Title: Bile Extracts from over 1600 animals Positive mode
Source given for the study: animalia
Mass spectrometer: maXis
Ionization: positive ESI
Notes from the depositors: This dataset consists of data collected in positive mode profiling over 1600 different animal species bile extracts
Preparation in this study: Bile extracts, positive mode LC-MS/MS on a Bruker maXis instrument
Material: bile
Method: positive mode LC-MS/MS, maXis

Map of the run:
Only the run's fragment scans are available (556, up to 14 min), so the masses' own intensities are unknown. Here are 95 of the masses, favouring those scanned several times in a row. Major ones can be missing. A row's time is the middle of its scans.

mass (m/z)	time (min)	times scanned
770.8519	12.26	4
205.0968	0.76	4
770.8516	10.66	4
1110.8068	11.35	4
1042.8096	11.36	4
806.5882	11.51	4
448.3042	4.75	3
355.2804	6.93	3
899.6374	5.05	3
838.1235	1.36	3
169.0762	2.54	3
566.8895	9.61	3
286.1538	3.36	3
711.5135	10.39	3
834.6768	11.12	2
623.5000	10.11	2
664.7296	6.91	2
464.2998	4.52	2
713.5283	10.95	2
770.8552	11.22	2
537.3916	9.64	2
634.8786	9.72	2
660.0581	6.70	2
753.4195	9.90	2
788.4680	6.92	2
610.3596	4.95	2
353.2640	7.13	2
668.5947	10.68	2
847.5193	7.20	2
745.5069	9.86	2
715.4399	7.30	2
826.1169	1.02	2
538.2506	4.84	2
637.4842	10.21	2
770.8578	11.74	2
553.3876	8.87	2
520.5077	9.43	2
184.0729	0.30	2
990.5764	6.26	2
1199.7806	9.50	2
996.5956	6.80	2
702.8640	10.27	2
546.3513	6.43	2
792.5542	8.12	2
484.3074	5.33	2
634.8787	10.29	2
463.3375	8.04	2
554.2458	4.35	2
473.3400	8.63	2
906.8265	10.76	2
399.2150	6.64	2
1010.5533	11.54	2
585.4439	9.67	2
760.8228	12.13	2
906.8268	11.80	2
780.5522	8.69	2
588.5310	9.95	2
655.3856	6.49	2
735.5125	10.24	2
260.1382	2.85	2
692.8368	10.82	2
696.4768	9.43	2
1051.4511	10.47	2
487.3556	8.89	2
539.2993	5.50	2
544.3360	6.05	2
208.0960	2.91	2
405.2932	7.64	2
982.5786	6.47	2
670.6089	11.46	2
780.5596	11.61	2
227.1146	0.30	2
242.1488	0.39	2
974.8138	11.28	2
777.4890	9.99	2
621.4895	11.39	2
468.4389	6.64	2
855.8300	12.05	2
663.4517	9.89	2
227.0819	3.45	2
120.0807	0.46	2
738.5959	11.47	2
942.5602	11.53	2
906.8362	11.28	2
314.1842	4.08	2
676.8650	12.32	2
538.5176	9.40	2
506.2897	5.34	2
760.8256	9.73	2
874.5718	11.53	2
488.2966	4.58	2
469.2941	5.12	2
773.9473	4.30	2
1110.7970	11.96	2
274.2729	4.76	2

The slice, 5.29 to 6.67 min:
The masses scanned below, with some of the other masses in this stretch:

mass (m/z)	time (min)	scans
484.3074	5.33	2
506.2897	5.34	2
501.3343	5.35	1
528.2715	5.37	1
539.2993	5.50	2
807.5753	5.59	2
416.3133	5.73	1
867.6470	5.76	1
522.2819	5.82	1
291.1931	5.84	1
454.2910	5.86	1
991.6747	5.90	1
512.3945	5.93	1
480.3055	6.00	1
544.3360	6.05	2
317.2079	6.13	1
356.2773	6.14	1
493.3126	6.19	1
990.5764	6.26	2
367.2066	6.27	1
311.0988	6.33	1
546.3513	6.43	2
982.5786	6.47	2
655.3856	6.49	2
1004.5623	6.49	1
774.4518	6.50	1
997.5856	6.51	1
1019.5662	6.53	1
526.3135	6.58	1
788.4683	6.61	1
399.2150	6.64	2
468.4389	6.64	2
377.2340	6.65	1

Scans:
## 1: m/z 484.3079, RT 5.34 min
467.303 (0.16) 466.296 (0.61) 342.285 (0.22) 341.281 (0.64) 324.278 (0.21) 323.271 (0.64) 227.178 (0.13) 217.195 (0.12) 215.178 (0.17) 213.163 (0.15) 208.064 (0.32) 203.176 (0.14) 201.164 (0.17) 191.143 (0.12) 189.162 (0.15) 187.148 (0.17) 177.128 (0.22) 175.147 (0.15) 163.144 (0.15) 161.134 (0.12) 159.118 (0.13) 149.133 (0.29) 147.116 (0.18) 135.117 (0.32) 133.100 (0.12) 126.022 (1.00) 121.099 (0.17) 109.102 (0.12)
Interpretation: C26H45NO5S, seen as [M+H]+. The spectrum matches Taurolithocholic acid, CC(CCC(=O)NCCS(=O)(=O)O)C1CCC2C3CCC4CC(O)CCC4(C)C3CCC12C (MSI level 2). Could also be CC(CCC(=O)NCCS(=O)(=O)O)C1CCC2C3CCC4CCCCC4(C)C3CC(O)C12C. Class: Steroids and steroid derivatives.
Fragment ions:
- m/z 109.102 C8H13+
- m/z 126.022 C2H8NO3S+
- m/z 133.100 C10H13+
- m/z 135.117 C10H15+
- m/z 147.116 C11H15+
- m/z 149.133 C11H17+
- m/z 159.118 C12H15+
- m/z 161.134 C12H17+
- m/z 175.147 C13H19+
- m/z 177.128 C12H17O+
- m/z 187.148 C14H19+
- m/z 189.162 C14H21+
- m/z 191.143 C13H19O+
- m/z 201.164 C15H21+
- m/z 208.064 C7H14NO4S+
- m/z 213.163 C16H21+
- m/z 215.178 C16H23+
- m/z 217.195 C16H25+
- m/z 227.178 C17H23+
- m/z 323.271 C24H35+
- m/z 341.281 C24H37O+
- m/z 466.296 C26H44NO4S+ loss of H2O

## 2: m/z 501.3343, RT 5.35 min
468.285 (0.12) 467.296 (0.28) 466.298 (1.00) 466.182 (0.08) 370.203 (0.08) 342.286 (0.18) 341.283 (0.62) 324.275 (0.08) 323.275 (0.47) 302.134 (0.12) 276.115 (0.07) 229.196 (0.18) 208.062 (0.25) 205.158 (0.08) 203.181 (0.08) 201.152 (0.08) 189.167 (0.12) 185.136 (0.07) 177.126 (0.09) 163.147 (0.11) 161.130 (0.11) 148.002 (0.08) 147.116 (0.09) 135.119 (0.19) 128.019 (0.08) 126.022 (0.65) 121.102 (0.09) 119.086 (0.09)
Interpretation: Elutes with scan 1, and together they fit one molecule, C26H45NO5S, as [M+H]+ there and [M+NH4]+ here. [M+NH4]+ of C26H45NO5S; probably Taurolithocholic acid, CC(CCC(=O)NCCS(=O)(=O)O)C1CCC2C3CCC4CC(O)CCC4(C)C3CCC12C or a near isomer. (p = 0.88). Likely class: Steroids and steroid derivatives.
Chance of each structure for C26H45NO5S [M+NH4]+:
- Taurolithocholic acid, CC(CCC(=O)NCCS(=O)(=O)O)C1CCC2C3CCC4CC(O)CCC4(C)C3CCC12C: 0.39
- CC(CCC(=O)NCCS(=O)(=O)O)C1CCC2C3CCC4CC(O)CCC4(C)C3CC(C)C12: 0.03
- none of these: 0.58
Fragment ions:
- m/z 119.086 C9H11+
- m/z 121.102 C9H13+
- m/z 126.022 C2H8NO3S+
- m/z 147.116 C11H15+
- m/z 161.130 C7H17N2O2+
- m/z 163.147 C12H19+
- m/z 177.126 C12H17O+
- m/z 185.136 C11H21S+
- m/z 189.167 C11H25S+
- m/z 205.158 C14H21O+
- m/z 229.196 C17H25+
- m/z 324.275 C20H38NS+
- m/z 370.203 C19H32NO4S+
- m/z 466.298 C26H44NO4S+ loss of H2O + NH3
- m/z 467.296 C25H43N2O4S+

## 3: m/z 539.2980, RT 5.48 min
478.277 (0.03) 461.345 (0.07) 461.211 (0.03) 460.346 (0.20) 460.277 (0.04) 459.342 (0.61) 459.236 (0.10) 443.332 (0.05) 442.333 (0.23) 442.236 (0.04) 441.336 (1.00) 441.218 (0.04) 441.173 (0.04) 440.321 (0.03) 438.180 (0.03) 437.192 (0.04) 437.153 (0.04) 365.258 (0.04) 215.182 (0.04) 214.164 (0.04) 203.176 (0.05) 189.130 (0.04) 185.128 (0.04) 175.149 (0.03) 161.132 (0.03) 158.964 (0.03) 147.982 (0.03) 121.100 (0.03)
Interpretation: Likely formula C27H48O7S ([M+Na]+, ion C27H48NaO7S+). (p = 0.83). Likely class: Steroids and steroid derivatives.
Fragment ions:
- m/z 441.336 C27H46NaO3+ loss of H2O4S
- m/z 459.236 C21H40NaO7S+ loss of C6H8
- m/z 459.342 C27H48NaO4+ loss of SO3

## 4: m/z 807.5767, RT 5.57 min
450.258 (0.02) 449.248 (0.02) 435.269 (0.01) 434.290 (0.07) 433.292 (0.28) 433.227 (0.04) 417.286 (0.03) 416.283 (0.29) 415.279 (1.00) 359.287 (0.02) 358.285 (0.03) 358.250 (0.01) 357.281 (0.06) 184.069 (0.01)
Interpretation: Ion formula C48H80NaO8+; adduct and structure open. (p = 1.00). Likely class: Steroids and steroid derivatives.
Fragment ions:
- m/z 357.281 C24H37O2+
- m/z 415.279 C24H40NaO4+

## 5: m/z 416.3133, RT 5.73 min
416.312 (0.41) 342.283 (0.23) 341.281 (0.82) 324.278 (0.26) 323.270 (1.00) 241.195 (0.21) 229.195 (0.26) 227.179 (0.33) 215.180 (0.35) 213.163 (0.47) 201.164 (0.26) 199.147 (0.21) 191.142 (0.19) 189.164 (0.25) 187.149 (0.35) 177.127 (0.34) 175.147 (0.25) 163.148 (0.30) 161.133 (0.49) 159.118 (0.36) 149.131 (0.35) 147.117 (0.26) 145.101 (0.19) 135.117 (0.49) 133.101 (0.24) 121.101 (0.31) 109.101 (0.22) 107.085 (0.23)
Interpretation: Ion formula C26H42NO3+; adduct and structure open. (p = 1.00). Likely class: Steroids and steroid derivatives.
Fragment ions:
- m/z 107.085 C8H11+
- m/z 109.101 C8H13+
- m/z 121.101 C9H13+
- m/z 133.101 C10H13+
- m/z 135.117 C10H15+
- m/z 145.101 C11H13+
- m/z 147.117 C11H15+
- m/z 149.131 C11H17+
- m/z 159.118 C12H15+
- m/z 161.133 C12H17+
- m/z 163.148 C12H19+
- m/z 175.147 C13H19+
- m/z 177.127 C12H17O+
- m/z 187.149 C14H19+
- m/z 189.164 C14H21+
- m/z 191.142 C13H19O+
- m/z 199.147 C15H19+
- m/z 201.164 C15H21+
- m/z 213.163 C16H21+
- m/z 215.180 C16H23+
- m/z 227.179 C17H23+
- m/z 229.195 C17H25+
- m/z 241.195 C18H25+
- m/z 341.281 C24H37O+ loss of C2H5NO2
- m/z 416.312 C26H42NO3+ precursor

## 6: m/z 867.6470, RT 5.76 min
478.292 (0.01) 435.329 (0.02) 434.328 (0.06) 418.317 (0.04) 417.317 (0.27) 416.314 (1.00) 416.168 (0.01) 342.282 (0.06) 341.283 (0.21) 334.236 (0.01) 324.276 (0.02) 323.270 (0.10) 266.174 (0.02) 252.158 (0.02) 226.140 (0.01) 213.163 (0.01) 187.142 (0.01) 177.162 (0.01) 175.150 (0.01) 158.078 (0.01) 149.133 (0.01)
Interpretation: Ion formula C52H87N2O8+; adduct and structure open. (p = 0.98). Likely class: Steroids and steroid derivatives.
Fragment ions:
- m/z 416.314 C26H42NO3+
- m/z 434.328 C26H44NO4+

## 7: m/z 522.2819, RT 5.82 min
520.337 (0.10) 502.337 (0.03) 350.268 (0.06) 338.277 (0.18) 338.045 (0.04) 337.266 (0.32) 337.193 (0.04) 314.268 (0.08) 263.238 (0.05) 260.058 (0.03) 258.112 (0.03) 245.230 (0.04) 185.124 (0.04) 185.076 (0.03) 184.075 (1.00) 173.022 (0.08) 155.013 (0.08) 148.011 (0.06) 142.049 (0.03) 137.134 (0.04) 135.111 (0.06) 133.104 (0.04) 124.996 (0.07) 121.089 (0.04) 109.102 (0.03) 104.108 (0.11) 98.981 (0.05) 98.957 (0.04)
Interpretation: A weak lead: PS 18:0, C24H46NO10P, [M+H-H2O]+. (p = 0.59).
Fragment ions:
- m/z 104.108 C5H14NO+
- m/z 263.238 C18H31O+
- m/z 314.268 C18H36NO3+
- m/z 350.268 C21H36NO3+

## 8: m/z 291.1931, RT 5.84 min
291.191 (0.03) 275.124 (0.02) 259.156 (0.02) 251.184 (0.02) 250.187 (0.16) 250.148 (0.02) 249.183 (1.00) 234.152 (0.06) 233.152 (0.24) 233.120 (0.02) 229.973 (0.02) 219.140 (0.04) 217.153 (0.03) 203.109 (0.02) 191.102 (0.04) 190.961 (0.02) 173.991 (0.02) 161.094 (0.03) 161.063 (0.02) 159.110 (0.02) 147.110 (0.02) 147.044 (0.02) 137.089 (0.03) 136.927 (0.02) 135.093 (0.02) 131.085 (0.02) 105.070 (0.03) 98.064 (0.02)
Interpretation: Ion formula C18H27O3+; adduct and structure open. A better scan would help confirm this. (p = 0.95).
Fragment ions:
- m/z 233.152 C15H21O2+ loss of C3H6O
- m/z 249.183 C16H25O2+ loss of C2H2O

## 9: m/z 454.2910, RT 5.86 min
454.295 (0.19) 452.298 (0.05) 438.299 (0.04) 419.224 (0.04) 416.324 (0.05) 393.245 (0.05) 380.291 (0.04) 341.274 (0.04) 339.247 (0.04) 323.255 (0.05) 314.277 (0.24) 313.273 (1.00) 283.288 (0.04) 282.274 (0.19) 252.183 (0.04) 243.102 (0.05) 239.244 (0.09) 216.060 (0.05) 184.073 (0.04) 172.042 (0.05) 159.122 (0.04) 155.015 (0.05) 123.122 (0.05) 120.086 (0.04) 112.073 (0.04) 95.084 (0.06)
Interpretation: Lipid: LPE 16:0 (C21H44NO7P, [M+H]+).
Fragment ions:
- m/z 95.084 C7H11+
- m/z 313.273 C19H37O3+
- m/z 380.291 C19H43NO4P+ loss of C2H2O3
- m/z 454.295 C21H45NO7P+ precursor

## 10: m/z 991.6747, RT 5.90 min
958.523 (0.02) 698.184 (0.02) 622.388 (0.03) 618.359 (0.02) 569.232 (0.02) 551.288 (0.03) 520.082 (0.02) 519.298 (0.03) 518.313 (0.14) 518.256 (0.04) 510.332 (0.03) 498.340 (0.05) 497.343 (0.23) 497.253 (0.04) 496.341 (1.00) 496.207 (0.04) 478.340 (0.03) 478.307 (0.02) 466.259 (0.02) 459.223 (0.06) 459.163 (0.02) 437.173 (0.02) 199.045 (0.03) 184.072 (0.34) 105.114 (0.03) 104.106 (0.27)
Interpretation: Ion formula C48H101N2O14P2+; adduct and structure open. (p = 0.98). Likely class: Glycerophospholipids.
Fragment ions:
- m/z 104.106 C5H14NO+
- m/z 184.072 C5H15NO4P+

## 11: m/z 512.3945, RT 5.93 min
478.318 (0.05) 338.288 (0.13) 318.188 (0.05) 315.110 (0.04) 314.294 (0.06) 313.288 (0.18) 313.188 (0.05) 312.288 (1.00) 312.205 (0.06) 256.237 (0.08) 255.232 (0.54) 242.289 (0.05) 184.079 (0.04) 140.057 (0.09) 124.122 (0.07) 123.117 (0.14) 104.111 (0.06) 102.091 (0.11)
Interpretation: Likely formula C29H53NO6 ([M+H]+, ion C29H54NO6+). (p = 0.73).
Chance of each structure for C29H53NO6 [M+H]+:
- CCCCCCCCCCCCCC(=O)OCCN1C(C)(C)CC(OC(=O)CCC(=O)O)CC1(C)C (in silico): 0.17
- none of these: 0.83
Fragment ions:
- m/z 102.091 C5H12NO+
- m/z 123.117 C9H15+
- m/z 140.057 C3H10NO5+
- m/z 255.232 C16H31O2+
- m/z 312.288 C19H38NO2+
- m/z 318.188 C15H28NO6+

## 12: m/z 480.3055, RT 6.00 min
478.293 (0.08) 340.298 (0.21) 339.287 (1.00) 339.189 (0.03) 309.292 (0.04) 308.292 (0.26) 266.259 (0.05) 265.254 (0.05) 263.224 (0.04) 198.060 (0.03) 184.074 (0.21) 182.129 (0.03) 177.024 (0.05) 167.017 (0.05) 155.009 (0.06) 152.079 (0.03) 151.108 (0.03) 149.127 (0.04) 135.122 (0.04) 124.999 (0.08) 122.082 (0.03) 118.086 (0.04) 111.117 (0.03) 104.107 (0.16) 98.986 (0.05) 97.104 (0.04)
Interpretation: Ion formula C23H47NO7P+; adduct and structure open. (p = 1.00). Likely class: Glycerophospholipids.
Fragment ions:
- m/z 104.107 C5H14NO+
- m/z 124.999 C2H6O4P+
- m/z 155.009 C3H8O5P+
- m/z 265.254 C18H33O+
- m/z 308.292 C20H38NO+
- m/z 339.287 C21H39O3+

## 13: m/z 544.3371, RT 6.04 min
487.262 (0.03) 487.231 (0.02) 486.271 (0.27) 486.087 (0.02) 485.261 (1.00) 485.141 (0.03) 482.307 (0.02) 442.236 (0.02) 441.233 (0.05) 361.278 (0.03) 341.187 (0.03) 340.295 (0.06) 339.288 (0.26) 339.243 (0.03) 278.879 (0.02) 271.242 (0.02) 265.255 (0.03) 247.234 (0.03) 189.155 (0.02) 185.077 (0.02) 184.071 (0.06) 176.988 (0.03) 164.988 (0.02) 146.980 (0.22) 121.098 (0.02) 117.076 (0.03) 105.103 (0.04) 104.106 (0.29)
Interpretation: Likely formula C26H52NO7P ([M+Na]+, ion C26H52NNaO7P+). (p = 0.96). Likely class: Glycerophospholipids.
Fragment ions:
- m/z 104.106 C5H14NO+
- m/z 485.261 C23H43NaO7P+ loss of C3H9N

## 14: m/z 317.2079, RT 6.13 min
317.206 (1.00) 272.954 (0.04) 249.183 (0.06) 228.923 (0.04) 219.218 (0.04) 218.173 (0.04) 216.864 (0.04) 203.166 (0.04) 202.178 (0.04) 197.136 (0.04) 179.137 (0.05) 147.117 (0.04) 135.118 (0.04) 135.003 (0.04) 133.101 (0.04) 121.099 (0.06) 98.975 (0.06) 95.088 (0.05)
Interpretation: Ion formula C18H30NaO3+; adduct and structure open. This ion alone may not settle the call.

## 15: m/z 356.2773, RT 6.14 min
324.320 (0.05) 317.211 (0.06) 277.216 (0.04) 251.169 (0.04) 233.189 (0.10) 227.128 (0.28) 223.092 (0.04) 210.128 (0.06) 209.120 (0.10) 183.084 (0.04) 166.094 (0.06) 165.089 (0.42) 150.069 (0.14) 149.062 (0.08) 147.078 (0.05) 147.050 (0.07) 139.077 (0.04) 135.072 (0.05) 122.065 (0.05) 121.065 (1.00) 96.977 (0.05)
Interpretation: Candidate ion formulas, none certain: C20H38NO4+ 0.52. If C20H38NO4+: peaks explained: 277.216 C18H29O2+, 227.128 C12H19O4+, 165.089 C10H13O2+, 139.077 C8H11O2+, 121.065 C8H9O+. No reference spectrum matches.

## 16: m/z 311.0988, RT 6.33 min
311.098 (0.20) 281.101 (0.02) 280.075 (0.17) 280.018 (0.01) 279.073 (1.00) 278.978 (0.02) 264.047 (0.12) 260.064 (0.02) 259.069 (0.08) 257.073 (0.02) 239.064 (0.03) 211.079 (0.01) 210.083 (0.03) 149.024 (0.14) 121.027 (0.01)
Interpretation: Tentatively COC(=O)c1cccnc1Nc1cccc(C(F)(F)F)c1C (C15H13F3N2O2, [M+H]+). (p = 0.53).
Chance of each structure for C15H13F3N2O2 [M+H]+:
- COC(=O)c1cccnc1Nc1cccc(C(F)(F)F)c1C: 0.53
- none of these: 0.47
Fragment ions:
- m/z 279.073 C14H10F3N2O+ loss of CH4O
- m/z 311.098 C15H14F3N2O2+ precursor

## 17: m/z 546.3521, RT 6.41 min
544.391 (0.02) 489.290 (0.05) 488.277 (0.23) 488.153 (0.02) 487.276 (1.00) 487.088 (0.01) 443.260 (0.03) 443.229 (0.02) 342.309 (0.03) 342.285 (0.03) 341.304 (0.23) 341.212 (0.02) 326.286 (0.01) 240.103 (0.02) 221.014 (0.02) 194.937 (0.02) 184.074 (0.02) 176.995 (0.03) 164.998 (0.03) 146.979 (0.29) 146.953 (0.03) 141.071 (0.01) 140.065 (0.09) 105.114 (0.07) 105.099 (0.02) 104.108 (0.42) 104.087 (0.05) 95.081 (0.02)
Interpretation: C26H54NO7P, [M+Na]+: LPC 18:0 or an isomer (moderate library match). Belongs to lysophosphatidylcholine.
Fragment ions:
- m/z 104.108 C5H14NO+
- m/z 341.304 C21H41O3+
- m/z 487.276 C23H45NaO7P+ loss of C3H9N

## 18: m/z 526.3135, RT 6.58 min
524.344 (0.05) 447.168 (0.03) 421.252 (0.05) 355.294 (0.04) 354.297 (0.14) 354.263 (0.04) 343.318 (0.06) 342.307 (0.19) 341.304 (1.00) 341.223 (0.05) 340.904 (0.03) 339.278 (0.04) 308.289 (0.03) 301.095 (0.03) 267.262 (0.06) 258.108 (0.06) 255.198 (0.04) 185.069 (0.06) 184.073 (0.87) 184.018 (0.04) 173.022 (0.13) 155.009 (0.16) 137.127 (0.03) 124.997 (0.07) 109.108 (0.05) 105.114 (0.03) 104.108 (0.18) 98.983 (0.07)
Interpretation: A weak lead: LPS 18:0, C24H48NO9P, [M+H]+. (p = 0.56).
Fragment ions:
- m/z 98.983 H4O4P+
- m/z 104.108 C5H14NO+
- m/z 184.073 C5H15NO4P+
- m/z 258.108 C8H21NO6P+
- m/z 341.304 C21H41O3+
- m/z 343.318 C21H43O3+
- m/z 354.297 C21H40NO3+

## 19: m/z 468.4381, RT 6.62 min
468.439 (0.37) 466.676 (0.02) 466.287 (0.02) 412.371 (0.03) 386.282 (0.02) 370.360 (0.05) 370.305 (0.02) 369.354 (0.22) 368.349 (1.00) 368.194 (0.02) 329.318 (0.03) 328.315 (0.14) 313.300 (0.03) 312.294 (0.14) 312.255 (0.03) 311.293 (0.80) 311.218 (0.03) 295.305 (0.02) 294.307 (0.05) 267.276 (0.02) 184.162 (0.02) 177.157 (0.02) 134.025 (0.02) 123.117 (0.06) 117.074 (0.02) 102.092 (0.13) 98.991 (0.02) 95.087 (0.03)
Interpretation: [M+H]+ of C29H57NO3; a weak lead is CCCCCCCCCCCCCCCCCC(=O)OCCN1C(C)(C)CC(O)CC1(C)C or something close to it. (p = 0.61). Likely class: Fatty Acyls.
Fragment ions:
- m/z 102.092 C5H12NO+
- m/z 123.117 C9H15+
- m/z 311.293 C20H39O2+
- m/z 368.349 C23H46NO2+
- m/z 468.439 C29H58NO3+ precursor

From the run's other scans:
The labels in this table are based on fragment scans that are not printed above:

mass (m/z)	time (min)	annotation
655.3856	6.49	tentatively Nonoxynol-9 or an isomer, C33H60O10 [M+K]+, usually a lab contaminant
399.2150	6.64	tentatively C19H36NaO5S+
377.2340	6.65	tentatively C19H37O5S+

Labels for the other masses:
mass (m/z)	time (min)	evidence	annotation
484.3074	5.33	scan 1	putatively Taurolithocholic acid or an isomer, C26H45NO5S [M+H]+
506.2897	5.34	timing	probably [M+Na]+ of the molecule that gives 484.3074 (putatively Taurolithocholic acid or an isomer)
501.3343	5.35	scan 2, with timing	probably [M+NH4]+ of the molecule that gives 484.3074 (putatively Taurolithocholic acid or an isomer)
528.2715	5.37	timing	probably [M+2Na-H]+ of the molecule that gives 484.3074 (putatively Taurolithocholic acid or an isomer)
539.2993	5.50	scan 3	probably C27H48O7S [M+Na]+
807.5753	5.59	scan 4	C48H80NaO8+
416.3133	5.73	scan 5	C26H42NO3+
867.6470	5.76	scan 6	C52H87N2O8+
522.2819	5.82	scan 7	tentatively PS 18:0, C24H46NO10P [M+H-H2O]+
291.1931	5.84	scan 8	probably C18H27O3+
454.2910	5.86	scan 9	LPE 16:0, C21H44NO7P [M+H]+
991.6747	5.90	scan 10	C48H101N2O14P2+
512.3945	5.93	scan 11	probably C29H53NO6 [M+H]+
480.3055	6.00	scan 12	C23H47NO7P+
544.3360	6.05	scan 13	probably C26H52NO7P [M+Na]+
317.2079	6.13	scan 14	probably C18H30NaO3+
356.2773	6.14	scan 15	unknown
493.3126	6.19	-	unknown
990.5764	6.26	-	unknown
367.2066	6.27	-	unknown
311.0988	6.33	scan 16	tentatively COC(=O)c1cccnc1Nc1cccc(C(F)(F)F)c1C, C15H13F3N2O2 [M+H]+
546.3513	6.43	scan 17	tentatively LPC 18:0 or an isomer, C26H54NO7P [M+Na]+
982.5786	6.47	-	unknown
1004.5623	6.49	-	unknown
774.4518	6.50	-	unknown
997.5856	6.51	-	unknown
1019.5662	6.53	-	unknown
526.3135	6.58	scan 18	tentatively LPS 18:0, C24H48NO9P [M+H]+
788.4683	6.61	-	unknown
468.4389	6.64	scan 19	tentatively CCCCCCCCCCCCCCCCCC(=O)OCCN1C(C)(C)CC(O)CC1(C)C or an isomer, C29H57NO3 [M+H]+, usually a lab contaminant

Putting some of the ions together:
- At 5.33 min, 4 masses probably come from one molecule, putatively Taurolithocholic acid or an isomer (C26H45NO5S): 484.3074 [M+H]+, 506.2897 [M+Na]+, 501.3343 [M+NH4]+ and 528.2715 [M+2Na-H]+.